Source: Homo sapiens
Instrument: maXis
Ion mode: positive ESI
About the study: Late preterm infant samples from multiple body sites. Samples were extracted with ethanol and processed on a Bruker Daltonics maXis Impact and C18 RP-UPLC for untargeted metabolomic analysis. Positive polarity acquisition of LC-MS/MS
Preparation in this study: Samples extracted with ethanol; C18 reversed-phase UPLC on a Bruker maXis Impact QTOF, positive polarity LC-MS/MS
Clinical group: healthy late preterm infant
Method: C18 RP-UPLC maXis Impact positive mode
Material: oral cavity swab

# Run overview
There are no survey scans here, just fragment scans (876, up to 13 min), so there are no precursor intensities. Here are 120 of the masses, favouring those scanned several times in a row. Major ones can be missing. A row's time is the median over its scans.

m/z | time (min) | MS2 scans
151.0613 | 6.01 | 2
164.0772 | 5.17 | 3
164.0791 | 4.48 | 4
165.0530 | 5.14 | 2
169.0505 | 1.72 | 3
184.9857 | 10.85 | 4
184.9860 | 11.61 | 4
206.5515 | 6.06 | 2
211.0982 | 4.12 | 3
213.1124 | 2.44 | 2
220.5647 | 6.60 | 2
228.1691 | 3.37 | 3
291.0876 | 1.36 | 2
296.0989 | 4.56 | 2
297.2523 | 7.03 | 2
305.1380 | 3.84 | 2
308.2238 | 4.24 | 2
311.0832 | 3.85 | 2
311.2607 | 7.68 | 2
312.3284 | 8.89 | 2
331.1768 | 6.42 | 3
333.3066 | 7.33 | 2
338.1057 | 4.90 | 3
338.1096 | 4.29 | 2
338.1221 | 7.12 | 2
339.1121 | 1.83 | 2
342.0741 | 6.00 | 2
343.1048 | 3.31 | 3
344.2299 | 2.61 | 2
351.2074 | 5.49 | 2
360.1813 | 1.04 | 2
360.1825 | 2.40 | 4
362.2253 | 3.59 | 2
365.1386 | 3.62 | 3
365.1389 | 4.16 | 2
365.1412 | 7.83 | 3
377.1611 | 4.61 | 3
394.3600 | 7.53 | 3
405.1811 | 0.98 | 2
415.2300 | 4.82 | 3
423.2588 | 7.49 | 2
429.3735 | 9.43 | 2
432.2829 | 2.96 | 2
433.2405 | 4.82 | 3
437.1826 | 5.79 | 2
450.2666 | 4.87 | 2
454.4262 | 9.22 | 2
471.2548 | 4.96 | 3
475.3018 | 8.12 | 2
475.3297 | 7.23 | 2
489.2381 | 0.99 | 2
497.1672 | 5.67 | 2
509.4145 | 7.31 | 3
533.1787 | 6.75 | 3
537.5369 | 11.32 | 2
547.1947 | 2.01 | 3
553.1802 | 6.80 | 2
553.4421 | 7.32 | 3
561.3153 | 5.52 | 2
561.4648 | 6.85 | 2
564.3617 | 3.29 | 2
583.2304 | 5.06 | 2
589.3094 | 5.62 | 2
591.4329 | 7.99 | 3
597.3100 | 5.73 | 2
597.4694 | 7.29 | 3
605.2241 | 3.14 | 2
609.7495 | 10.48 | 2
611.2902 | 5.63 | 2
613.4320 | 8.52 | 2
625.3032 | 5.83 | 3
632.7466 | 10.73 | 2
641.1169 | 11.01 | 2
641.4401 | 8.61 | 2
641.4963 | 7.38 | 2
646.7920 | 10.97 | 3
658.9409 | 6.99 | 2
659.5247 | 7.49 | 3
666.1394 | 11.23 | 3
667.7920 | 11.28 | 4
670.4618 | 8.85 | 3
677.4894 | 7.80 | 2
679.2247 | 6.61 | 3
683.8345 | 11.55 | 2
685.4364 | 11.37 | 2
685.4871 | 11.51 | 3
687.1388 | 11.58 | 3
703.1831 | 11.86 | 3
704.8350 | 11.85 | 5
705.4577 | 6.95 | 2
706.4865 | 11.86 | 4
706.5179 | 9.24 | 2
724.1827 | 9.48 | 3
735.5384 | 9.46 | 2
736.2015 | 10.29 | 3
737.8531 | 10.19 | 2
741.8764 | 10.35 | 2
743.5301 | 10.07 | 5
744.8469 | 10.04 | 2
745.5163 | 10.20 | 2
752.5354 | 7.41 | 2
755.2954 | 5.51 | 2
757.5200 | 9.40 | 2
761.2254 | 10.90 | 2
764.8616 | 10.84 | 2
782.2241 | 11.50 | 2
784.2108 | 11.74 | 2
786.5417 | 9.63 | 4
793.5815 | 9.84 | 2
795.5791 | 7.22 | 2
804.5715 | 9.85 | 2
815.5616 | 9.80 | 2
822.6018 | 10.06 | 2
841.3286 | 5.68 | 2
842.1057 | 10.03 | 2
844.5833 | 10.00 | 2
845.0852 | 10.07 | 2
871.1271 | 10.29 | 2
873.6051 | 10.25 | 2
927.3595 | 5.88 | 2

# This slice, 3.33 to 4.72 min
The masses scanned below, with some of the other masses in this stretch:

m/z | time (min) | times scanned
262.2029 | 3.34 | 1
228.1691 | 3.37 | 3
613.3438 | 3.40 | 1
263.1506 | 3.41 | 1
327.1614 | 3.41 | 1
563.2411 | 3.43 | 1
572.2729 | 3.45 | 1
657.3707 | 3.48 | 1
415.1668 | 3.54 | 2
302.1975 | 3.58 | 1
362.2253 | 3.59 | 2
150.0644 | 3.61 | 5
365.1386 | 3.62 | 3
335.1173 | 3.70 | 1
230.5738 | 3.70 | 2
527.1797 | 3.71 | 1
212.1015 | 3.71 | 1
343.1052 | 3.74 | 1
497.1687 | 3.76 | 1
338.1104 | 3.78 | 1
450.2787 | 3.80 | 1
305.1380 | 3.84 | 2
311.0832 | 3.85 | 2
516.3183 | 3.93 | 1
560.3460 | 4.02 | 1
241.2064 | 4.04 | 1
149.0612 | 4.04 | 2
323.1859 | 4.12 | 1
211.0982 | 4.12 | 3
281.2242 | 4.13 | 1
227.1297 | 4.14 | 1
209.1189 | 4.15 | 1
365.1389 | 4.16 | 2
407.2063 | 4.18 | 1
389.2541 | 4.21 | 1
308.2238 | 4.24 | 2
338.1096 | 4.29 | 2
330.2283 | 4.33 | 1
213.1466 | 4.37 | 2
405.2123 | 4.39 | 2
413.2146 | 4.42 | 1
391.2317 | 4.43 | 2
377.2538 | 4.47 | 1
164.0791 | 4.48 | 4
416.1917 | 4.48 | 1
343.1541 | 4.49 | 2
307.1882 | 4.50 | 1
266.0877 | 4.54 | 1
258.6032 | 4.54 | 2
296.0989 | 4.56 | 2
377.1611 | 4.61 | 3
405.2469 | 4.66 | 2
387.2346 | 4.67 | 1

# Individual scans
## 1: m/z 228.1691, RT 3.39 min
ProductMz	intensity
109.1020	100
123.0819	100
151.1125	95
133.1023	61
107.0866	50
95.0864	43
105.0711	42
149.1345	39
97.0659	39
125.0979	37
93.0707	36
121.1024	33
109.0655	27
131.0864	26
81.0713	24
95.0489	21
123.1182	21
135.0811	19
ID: C13H23O3+; most likely C13H22O3 as [M+H]+. No structure assigned. The selected precursor is its M+1 isotope peak. Estimated probability 0.74.

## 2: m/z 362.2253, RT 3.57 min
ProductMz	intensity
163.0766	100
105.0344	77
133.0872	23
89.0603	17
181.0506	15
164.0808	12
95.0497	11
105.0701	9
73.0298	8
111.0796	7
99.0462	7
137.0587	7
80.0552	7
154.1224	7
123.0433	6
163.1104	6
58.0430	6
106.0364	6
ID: Small ions: 89.0603 C4H9O2+, 73.0298 C3H5O2+. Possible markers: 89.0603 (polyethylene glycol unit).

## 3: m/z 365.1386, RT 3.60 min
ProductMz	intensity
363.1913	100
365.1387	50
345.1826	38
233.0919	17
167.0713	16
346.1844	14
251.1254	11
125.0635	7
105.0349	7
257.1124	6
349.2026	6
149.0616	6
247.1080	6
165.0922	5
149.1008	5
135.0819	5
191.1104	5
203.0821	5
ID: Tentative composition C20H22NaO5+. This scan alone may not settle the call.

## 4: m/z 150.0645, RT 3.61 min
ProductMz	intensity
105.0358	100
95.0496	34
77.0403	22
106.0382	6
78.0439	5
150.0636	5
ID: Tentative composition C7H8N3O+. This scan alone may not settle the call. Some main peaks are unassigned, so the spectrum may be mixed.

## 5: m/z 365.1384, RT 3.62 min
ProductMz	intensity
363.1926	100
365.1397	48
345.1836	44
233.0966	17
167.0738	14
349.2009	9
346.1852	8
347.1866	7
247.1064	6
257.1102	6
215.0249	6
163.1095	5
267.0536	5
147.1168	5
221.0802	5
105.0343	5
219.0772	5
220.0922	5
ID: Tentative composition C20H22NaO5+. This scan alone may not settle the call. Some main peaks are unassigned, so the spectrum may be mixed.

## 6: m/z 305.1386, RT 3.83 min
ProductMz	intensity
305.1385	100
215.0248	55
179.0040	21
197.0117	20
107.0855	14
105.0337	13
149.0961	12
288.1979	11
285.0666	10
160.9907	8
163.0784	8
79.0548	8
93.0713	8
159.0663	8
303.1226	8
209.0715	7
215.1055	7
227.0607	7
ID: Tentative composition C15H22NaO5+. This scan alone may not settle the call.

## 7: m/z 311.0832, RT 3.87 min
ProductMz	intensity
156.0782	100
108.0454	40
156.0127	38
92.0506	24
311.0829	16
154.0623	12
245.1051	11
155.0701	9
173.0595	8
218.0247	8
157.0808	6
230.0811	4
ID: [M+H]+ of C12H14N4O4S, probably Sulfadimethoxine, COc1cc(NS(=O)(=O)c2ccc(N)cc2)nc(OC)n1. Estimated probability 0.79.
Possible structures for C12H14N4O4S [M+H]+ (probability): 0.79 Sulfadimethoxine, COc1cc(NS(=O)(=O)c2ccc(N)cc2)nc(OC)n1; 0.09 sulphamoprine, COc1cc(OC)nc(NS(=O)(=O)c2ccc(N)cc2)n1; 0.05 Sulfadoxine, COc1ncnc(NS(=O)(=O)c2ccc(N)cc2)c1OC; 0.07 something else
Assigned peaks: 92.0506 C6H6N+ (piece *c1ccc(N)cc1); 108.0454 C6H6NO+; 154.0623 C6H8N3O2+ (piece *Nc1cc(OC)nc(OC)n1); 155.0701 C8H11O3+; 156.0127 C6H6NO2S+ (piece *S(=O)(=O)c1ccc(N)cc1); 156.0782 C6H10N3O2+ (piece *Nc1cc(OC)nc(OC)n1); 218.0247 C6H8N3O4S+ (piece *S(=O)(=O)Nc1cc(OC)nc(OC)n1); 245.1051 C12H13N4O2+ (loss of H2O2S); 311.0829 C12H15N4O4S+ (precursor)

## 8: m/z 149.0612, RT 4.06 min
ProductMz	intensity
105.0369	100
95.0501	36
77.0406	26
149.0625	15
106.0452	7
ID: Composition C9H9O2+; not identified further. This scan alone may not settle the call. Some main peaks are unassigned, so the spectrum may be mixed.

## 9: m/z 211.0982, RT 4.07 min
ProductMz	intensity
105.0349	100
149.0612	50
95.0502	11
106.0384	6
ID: [M+H]+ of C11H14O4, probably 2-(2-Hydroxyethoxy)ethyl benzoate, O=C(OCCOCCO)c1ccccc1. Estimated probability 0.75.
Possible structures for C11H14O4 [M+H]+ (probability): 0.75 2-(2-Hydroxyethoxy)ethyl benzoate, O=C(OCCOCCO)c1ccccc1; 0.25 something else
Assigned peaks: 95.0502 C6H7O+; 105.0349 C7H5O+ benzoyl; 149.0612 C9H9O2+ (piece *CCOC(=O)c1ccccc1)

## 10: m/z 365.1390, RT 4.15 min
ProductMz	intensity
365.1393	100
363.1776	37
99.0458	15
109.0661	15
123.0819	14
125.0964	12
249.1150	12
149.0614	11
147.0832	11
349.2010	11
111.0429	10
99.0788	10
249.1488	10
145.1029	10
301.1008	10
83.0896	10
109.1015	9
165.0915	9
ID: C20H22NaO5+; most likely C20H22O5 as [M+Na]+. No structure assigned. This ion alone may not settle the call. Estimated probability 0.70.
Assigned peaks: 99.0458 C5H7O2+; 99.0788 C6H11O+; 109.0661 C7H9O+; 109.1015 C8H13+; 123.0819 C8H11O+; 125.0964 C8H13O+; 145.1029 C11H13+; 149.0614 C9H9O2+; 165.0915 C10H13O2+; 249.1150 C14H17O4+; 365.1393 C20H22NaO5+ (precursor)

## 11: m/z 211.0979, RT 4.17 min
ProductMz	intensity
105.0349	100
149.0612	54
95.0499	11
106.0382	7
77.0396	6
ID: [M+H]+ of C11H14O4, probably 2-(2-Hydroxyethoxy)ethyl benzoate, O=C(OCCOCCO)c1ccccc1. Estimated probability 0.75.
Possible structures for C11H14O4 [M+H]+ (probability): 0.75 2-(2-Hydroxyethoxy)ethyl benzoate, O=C(OCCOCCO)c1ccccc1; 0.25 something else
Assigned peaks: 77.0396 C6H5+ phenyl; 95.0499 C6H7O+; 105.0349 C7H5O+ benzoyl; 149.0612 C9H9O2+ (piece *CCOC(=O)c1ccccc1)

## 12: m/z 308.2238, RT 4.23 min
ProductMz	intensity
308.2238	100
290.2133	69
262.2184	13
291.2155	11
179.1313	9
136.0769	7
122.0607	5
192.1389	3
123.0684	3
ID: C18H30NO3+; most likely C18H29NO3 as [M+H]+. No structure assigned. Estimated probability 1.00.
Assigned peaks: 122.0607 C7H8NO+; 136.0769 C8H10NO+; 192.1389 C12H18NO+; 262.2184 C17H28NO+ (loss of CH2O2); 290.2133 C18H28NO2+ (loss of H2O); 308.2238 C18H30NO3+ (precursor)

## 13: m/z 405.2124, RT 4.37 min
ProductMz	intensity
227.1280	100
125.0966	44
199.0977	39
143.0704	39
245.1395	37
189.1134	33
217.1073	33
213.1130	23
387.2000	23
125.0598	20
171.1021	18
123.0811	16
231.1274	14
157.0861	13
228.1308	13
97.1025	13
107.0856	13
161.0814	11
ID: Tentative composition C19H33O9+.
Assigned peaks: 97.1025 C7H13+; 107.0856 C8H11+; 123.0811 C8H11O+; 125.0598 C7H9O2+; 125.0966 C8H13O+; 143.0704 C7H11O3+; 157.0861 C8H13O3+; 161.0814 C7H13O4+; 171.1021 C9H15O3+; 189.1134 C9H17O4+; 199.0977 C10H15O4+; 213.1130 C11H17O4+; 217.1073 C10H17O5+; 227.1280 C12H19O4+; 245.1395 C12H21O5+; 387.2000 C19H31O8+ (loss of H2O)

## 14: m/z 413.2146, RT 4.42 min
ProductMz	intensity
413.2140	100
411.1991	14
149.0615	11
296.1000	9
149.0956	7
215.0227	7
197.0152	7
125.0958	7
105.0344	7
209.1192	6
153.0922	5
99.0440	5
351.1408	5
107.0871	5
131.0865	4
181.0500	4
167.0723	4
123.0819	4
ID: Tentative composition C20H33N2O5S+. This scan alone may not settle the call. Estimated probability 0.70.
Assigned peaks: 99.0440 C5H7O2+; 105.0344 C7H5O+; 107.0871 C8H11+; 123.0819 C8H11O+; 125.0958 C8H13O+; 131.0865 C10H11+; 149.0956 C10H13O+; 153.0922 C9H13O2+; 181.0500 C9H9O4+; 351.1408 C17H23N2O4S+; 413.2140 C20H33N2O5S+ (precursor)

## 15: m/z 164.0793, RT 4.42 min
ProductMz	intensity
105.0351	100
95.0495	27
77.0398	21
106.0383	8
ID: Composition C10H11O2+; not identified further. The selected precursor is its M+1 isotope peak. Estimated probability 0.97.

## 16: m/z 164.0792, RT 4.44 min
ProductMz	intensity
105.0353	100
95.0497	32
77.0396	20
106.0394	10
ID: Composition C10H11O2+; not identified further. The selected precursor is its M+1 isotope peak. Estimated probability 0.97.

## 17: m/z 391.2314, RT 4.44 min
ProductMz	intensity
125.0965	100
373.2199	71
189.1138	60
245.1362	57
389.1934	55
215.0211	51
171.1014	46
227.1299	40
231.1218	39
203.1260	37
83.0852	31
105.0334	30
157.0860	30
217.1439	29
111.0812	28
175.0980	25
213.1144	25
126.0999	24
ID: Tentative composition C19H35O8+.
Assigned peaks: 83.0852 C6H11+; 105.0334 C7H5O+; 111.0812 C7H11O+; 125.0965 C8H13O+; 157.0860 C8H13O3+; 171.1014 C9H15O3+; 175.0980 C8H15O4+; 189.1138 C9H17O4+; 203.1260 C10H19O4+; 213.1144 C11H17O4+; 217.1439 C11H21O4+; 227.1299 C12H19O4+; 231.1218 C11H19O5+; 245.1362 C12H21O5+; 373.2199 C19H33O7+ (loss of H2O)

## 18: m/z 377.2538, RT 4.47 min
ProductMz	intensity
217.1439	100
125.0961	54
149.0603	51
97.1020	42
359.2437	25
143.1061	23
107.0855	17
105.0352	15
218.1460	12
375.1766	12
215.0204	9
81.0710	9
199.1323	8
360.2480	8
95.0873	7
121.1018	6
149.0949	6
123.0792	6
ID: Tentative composition C19H37O7+.
Assigned peaks: 81.0710 C6H9+; 95.0873 C7H11+; 97.1020 C7H13+; 105.0352 C7H5O+; 107.0855 C8H11+; 121.1018 C9H13+; 123.0792 C8H11O+; 125.0961 C8H13O+; 143.1061 C8H15O2+; 149.0603 C9H9O2+; 149.0949 C10H13O+; 199.1323 C11H19O3+; 217.1439 C11H21O4+; 359.2437 C19H35O6+ (loss of H2O)

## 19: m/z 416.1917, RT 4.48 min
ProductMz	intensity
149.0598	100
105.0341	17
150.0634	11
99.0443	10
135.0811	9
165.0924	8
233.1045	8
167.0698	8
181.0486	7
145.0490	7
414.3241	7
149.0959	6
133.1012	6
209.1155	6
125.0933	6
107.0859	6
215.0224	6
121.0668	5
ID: C19H30NO9+; most likely C19H26O9 as [M+NH4]+. No structure assigned. Estimated probability 0.92. Likely class: Benzene and substituted derivatives. This scan alone may not settle the call.
Possible structures for C19H26O9 [M+NH4]+ (probability): 0.19 O=C(O)CCC(=O)OCCOCCOCCOCCOC(=O)c1ccccc1 (in silico); 0.81 something else
Assigned peaks: 99.0443 C5H7O2+; 105.0341 C7H5O+; 107.0859 C8H11+; 121.0668 C8H9O+; 133.1012 C10H13+; 135.0811 C9H11O+; 145.0490 C6H9O4+; 149.0598 C9H9O2+; 149.0959 C10H13O+; 165.0924 C10H13O2+; 167.0698 C9H11O3+; 181.0486 C9H9O4+; 209.1155 C12H17O3+

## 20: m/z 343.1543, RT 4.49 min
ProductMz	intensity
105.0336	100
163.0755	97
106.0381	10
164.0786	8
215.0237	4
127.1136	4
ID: Tentatively Di(propylene glycol) dibenzoate, CC(COCC(C)OC(=O)c1ccccc1)OC(=O)c1ccccc1 (C20H22O5, [M+H]+). Estimated probability 0.58.
Possible structures for C20H22O5 [M+H]+ (probability): 0.58 Di(propylene glycol) dibenzoate, CC(COCC(C)OC(=O)c1ccccc1)OC(=O)c1ccccc1; 0.11 2-(2-benzoyloxypropoxy)propyl benzoate, CC(COC(=O)c1ccccc1)OCC(C)OC(=O)c1ccccc1; 0.10 3-(3-benzoyloxypropoxy)propyl benzoate, O=C(OCCCOCCCOC(=O)c1ccccc1)c1ccccc1; 0.09 2-(1-benzoyloxypropan-2-yloxy)propyl benzoate, CC(COC(=O)c1ccccc1)OC(C)COC(=O)c1ccccc1; 0.12 something else
Assigned peaks: 105.0336 C7H5O+; 127.1136 C8H15O+; 163.0755 C10H11O2+

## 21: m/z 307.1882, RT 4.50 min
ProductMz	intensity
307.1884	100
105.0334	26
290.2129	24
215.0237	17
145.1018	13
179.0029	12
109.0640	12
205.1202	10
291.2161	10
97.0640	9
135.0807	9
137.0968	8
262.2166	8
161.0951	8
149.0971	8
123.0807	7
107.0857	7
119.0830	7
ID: Tentative composition C18H27O4+. This scan alone may not settle the call. Estimated probability 0.80.
Assigned peaks: 97.0640 C6H9O+; 105.0334 C7H5O+; 107.0857 C8H11+; 109.0640 C7H9O+; 123.0807 C8H11O+; 135.0807 C9H11O+; 137.0968 C9H13O+; 145.1018 C11H13+; 149.0971 C10H13O+; 161.0951 C11H13O+; 307.1884 C18H27O4+ (precursor)

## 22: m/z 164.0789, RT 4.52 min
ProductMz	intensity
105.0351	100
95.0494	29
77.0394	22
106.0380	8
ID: Composition C10H11O2+; not identified further. The selected precursor is its M+1 isotope peak. Estimated probability 0.97.

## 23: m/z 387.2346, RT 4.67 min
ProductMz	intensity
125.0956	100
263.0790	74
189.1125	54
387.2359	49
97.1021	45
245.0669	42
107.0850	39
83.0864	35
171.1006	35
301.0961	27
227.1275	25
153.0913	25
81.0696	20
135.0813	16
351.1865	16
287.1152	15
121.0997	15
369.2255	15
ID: Losses from the precursor: H2O to 369.2255. Small ions: 97.1021 C7H13+, 83.0864 C6H11+.

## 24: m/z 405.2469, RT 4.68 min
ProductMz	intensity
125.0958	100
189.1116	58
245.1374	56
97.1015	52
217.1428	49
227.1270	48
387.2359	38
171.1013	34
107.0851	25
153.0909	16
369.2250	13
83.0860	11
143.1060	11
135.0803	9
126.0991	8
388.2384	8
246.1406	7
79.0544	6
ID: Tentative composition C20H37O8+.
Assigned peaks: 79.0544 C6H7+; 83.0860 C6H11+; 97.1015 C7H13+; 107.0851 C8H11+; 125.0958 C8H13O+; 135.0803 C9H11O+; 143.1060 C8H15O2+; 153.0909 C9H13O2+; 171.1013 C9H15O3+; 189.1116 C9H17O4+; 217.1428 C11H21O4+; 227.1270 C12H19O4+; 245.1374 C12H21O5+; 369.2250 C20H33O6+ (loss of 2 H2O); 387.2359 C20H35O7+ (loss of H2O)

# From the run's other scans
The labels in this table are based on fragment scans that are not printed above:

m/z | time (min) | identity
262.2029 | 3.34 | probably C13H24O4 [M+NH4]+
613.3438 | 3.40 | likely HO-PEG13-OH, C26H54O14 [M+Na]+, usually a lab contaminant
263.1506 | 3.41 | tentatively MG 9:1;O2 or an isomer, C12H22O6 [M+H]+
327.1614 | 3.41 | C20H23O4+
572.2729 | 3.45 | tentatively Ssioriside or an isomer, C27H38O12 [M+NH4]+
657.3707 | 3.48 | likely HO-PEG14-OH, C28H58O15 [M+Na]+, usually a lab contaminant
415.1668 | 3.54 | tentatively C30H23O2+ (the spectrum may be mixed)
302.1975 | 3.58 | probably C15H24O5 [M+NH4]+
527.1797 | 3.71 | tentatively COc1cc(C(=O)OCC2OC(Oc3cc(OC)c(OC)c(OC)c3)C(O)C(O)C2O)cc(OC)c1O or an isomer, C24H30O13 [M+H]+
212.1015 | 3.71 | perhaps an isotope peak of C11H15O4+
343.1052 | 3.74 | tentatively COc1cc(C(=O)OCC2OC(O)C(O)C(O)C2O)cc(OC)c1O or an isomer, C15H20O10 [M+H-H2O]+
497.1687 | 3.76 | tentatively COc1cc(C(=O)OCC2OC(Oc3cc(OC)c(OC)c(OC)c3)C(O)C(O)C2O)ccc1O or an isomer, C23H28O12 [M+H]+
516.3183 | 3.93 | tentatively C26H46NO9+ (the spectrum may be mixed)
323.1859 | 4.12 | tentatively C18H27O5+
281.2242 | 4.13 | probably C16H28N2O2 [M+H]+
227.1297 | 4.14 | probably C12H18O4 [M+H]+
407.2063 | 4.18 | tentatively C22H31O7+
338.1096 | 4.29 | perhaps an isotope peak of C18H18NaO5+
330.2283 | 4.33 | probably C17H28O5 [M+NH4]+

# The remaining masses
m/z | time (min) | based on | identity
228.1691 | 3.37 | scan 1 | perhaps an isotope peak of C13H23O3+
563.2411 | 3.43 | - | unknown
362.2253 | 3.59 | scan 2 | unknown
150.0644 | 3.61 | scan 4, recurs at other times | tentatively C7H8N3O+ (the spectrum may be mixed) (perhaps background, or a peak's tail)
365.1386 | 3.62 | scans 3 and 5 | tentatively C20H22NaO5+
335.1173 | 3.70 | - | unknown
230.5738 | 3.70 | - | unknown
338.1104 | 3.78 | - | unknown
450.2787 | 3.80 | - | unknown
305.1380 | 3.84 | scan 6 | tentatively C15H22NaO5+
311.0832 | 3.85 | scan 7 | likely Sulfadimethoxine, C12H14N4O4S [M+H]+, often an added standard
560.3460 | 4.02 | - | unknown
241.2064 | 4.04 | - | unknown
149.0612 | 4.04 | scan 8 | probably C9H9O2+ (the spectrum may be mixed)
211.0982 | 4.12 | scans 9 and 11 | likely 2-(2-Hydroxyethoxy)ethyl benzoate, C11H14O4 [M+H]+, usually a lab contaminant
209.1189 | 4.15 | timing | probably [M+H-H2O]+ of the molecule that gives 227.1297 (C12H18O4)
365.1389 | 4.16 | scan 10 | probably C20H22O5 [M+Na]+
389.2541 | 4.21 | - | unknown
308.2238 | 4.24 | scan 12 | probably C18H29NO3 [M+H]+
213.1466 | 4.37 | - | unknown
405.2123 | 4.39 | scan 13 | tentatively C19H33O9+
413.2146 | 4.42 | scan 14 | tentatively C20H33N2O5S+
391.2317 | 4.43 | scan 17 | tentatively C19H35O8+
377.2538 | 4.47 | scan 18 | tentatively C19H37O7+
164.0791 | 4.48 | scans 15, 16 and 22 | perhaps an isotope peak of C10H11O2+
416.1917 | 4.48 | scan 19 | probably C19H26O9 [M+NH4]+
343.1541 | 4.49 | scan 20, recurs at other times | tentatively Di(propylene glycol) dibenzoate, C20H22O5 [M+H]+, usually a lab contaminant (perhaps background, or a peak's tail)
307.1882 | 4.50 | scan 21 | tentatively C18H27O4+
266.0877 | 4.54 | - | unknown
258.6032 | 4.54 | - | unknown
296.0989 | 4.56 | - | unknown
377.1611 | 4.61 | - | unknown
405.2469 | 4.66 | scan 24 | tentatively C20H37O8+
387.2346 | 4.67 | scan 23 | unknown

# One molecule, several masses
- At 4.14 min, 2 masses probably come from one molecule, C12H18O4: 227.1297 [M+H]+ and 209.1189 [M+H-H2O]+.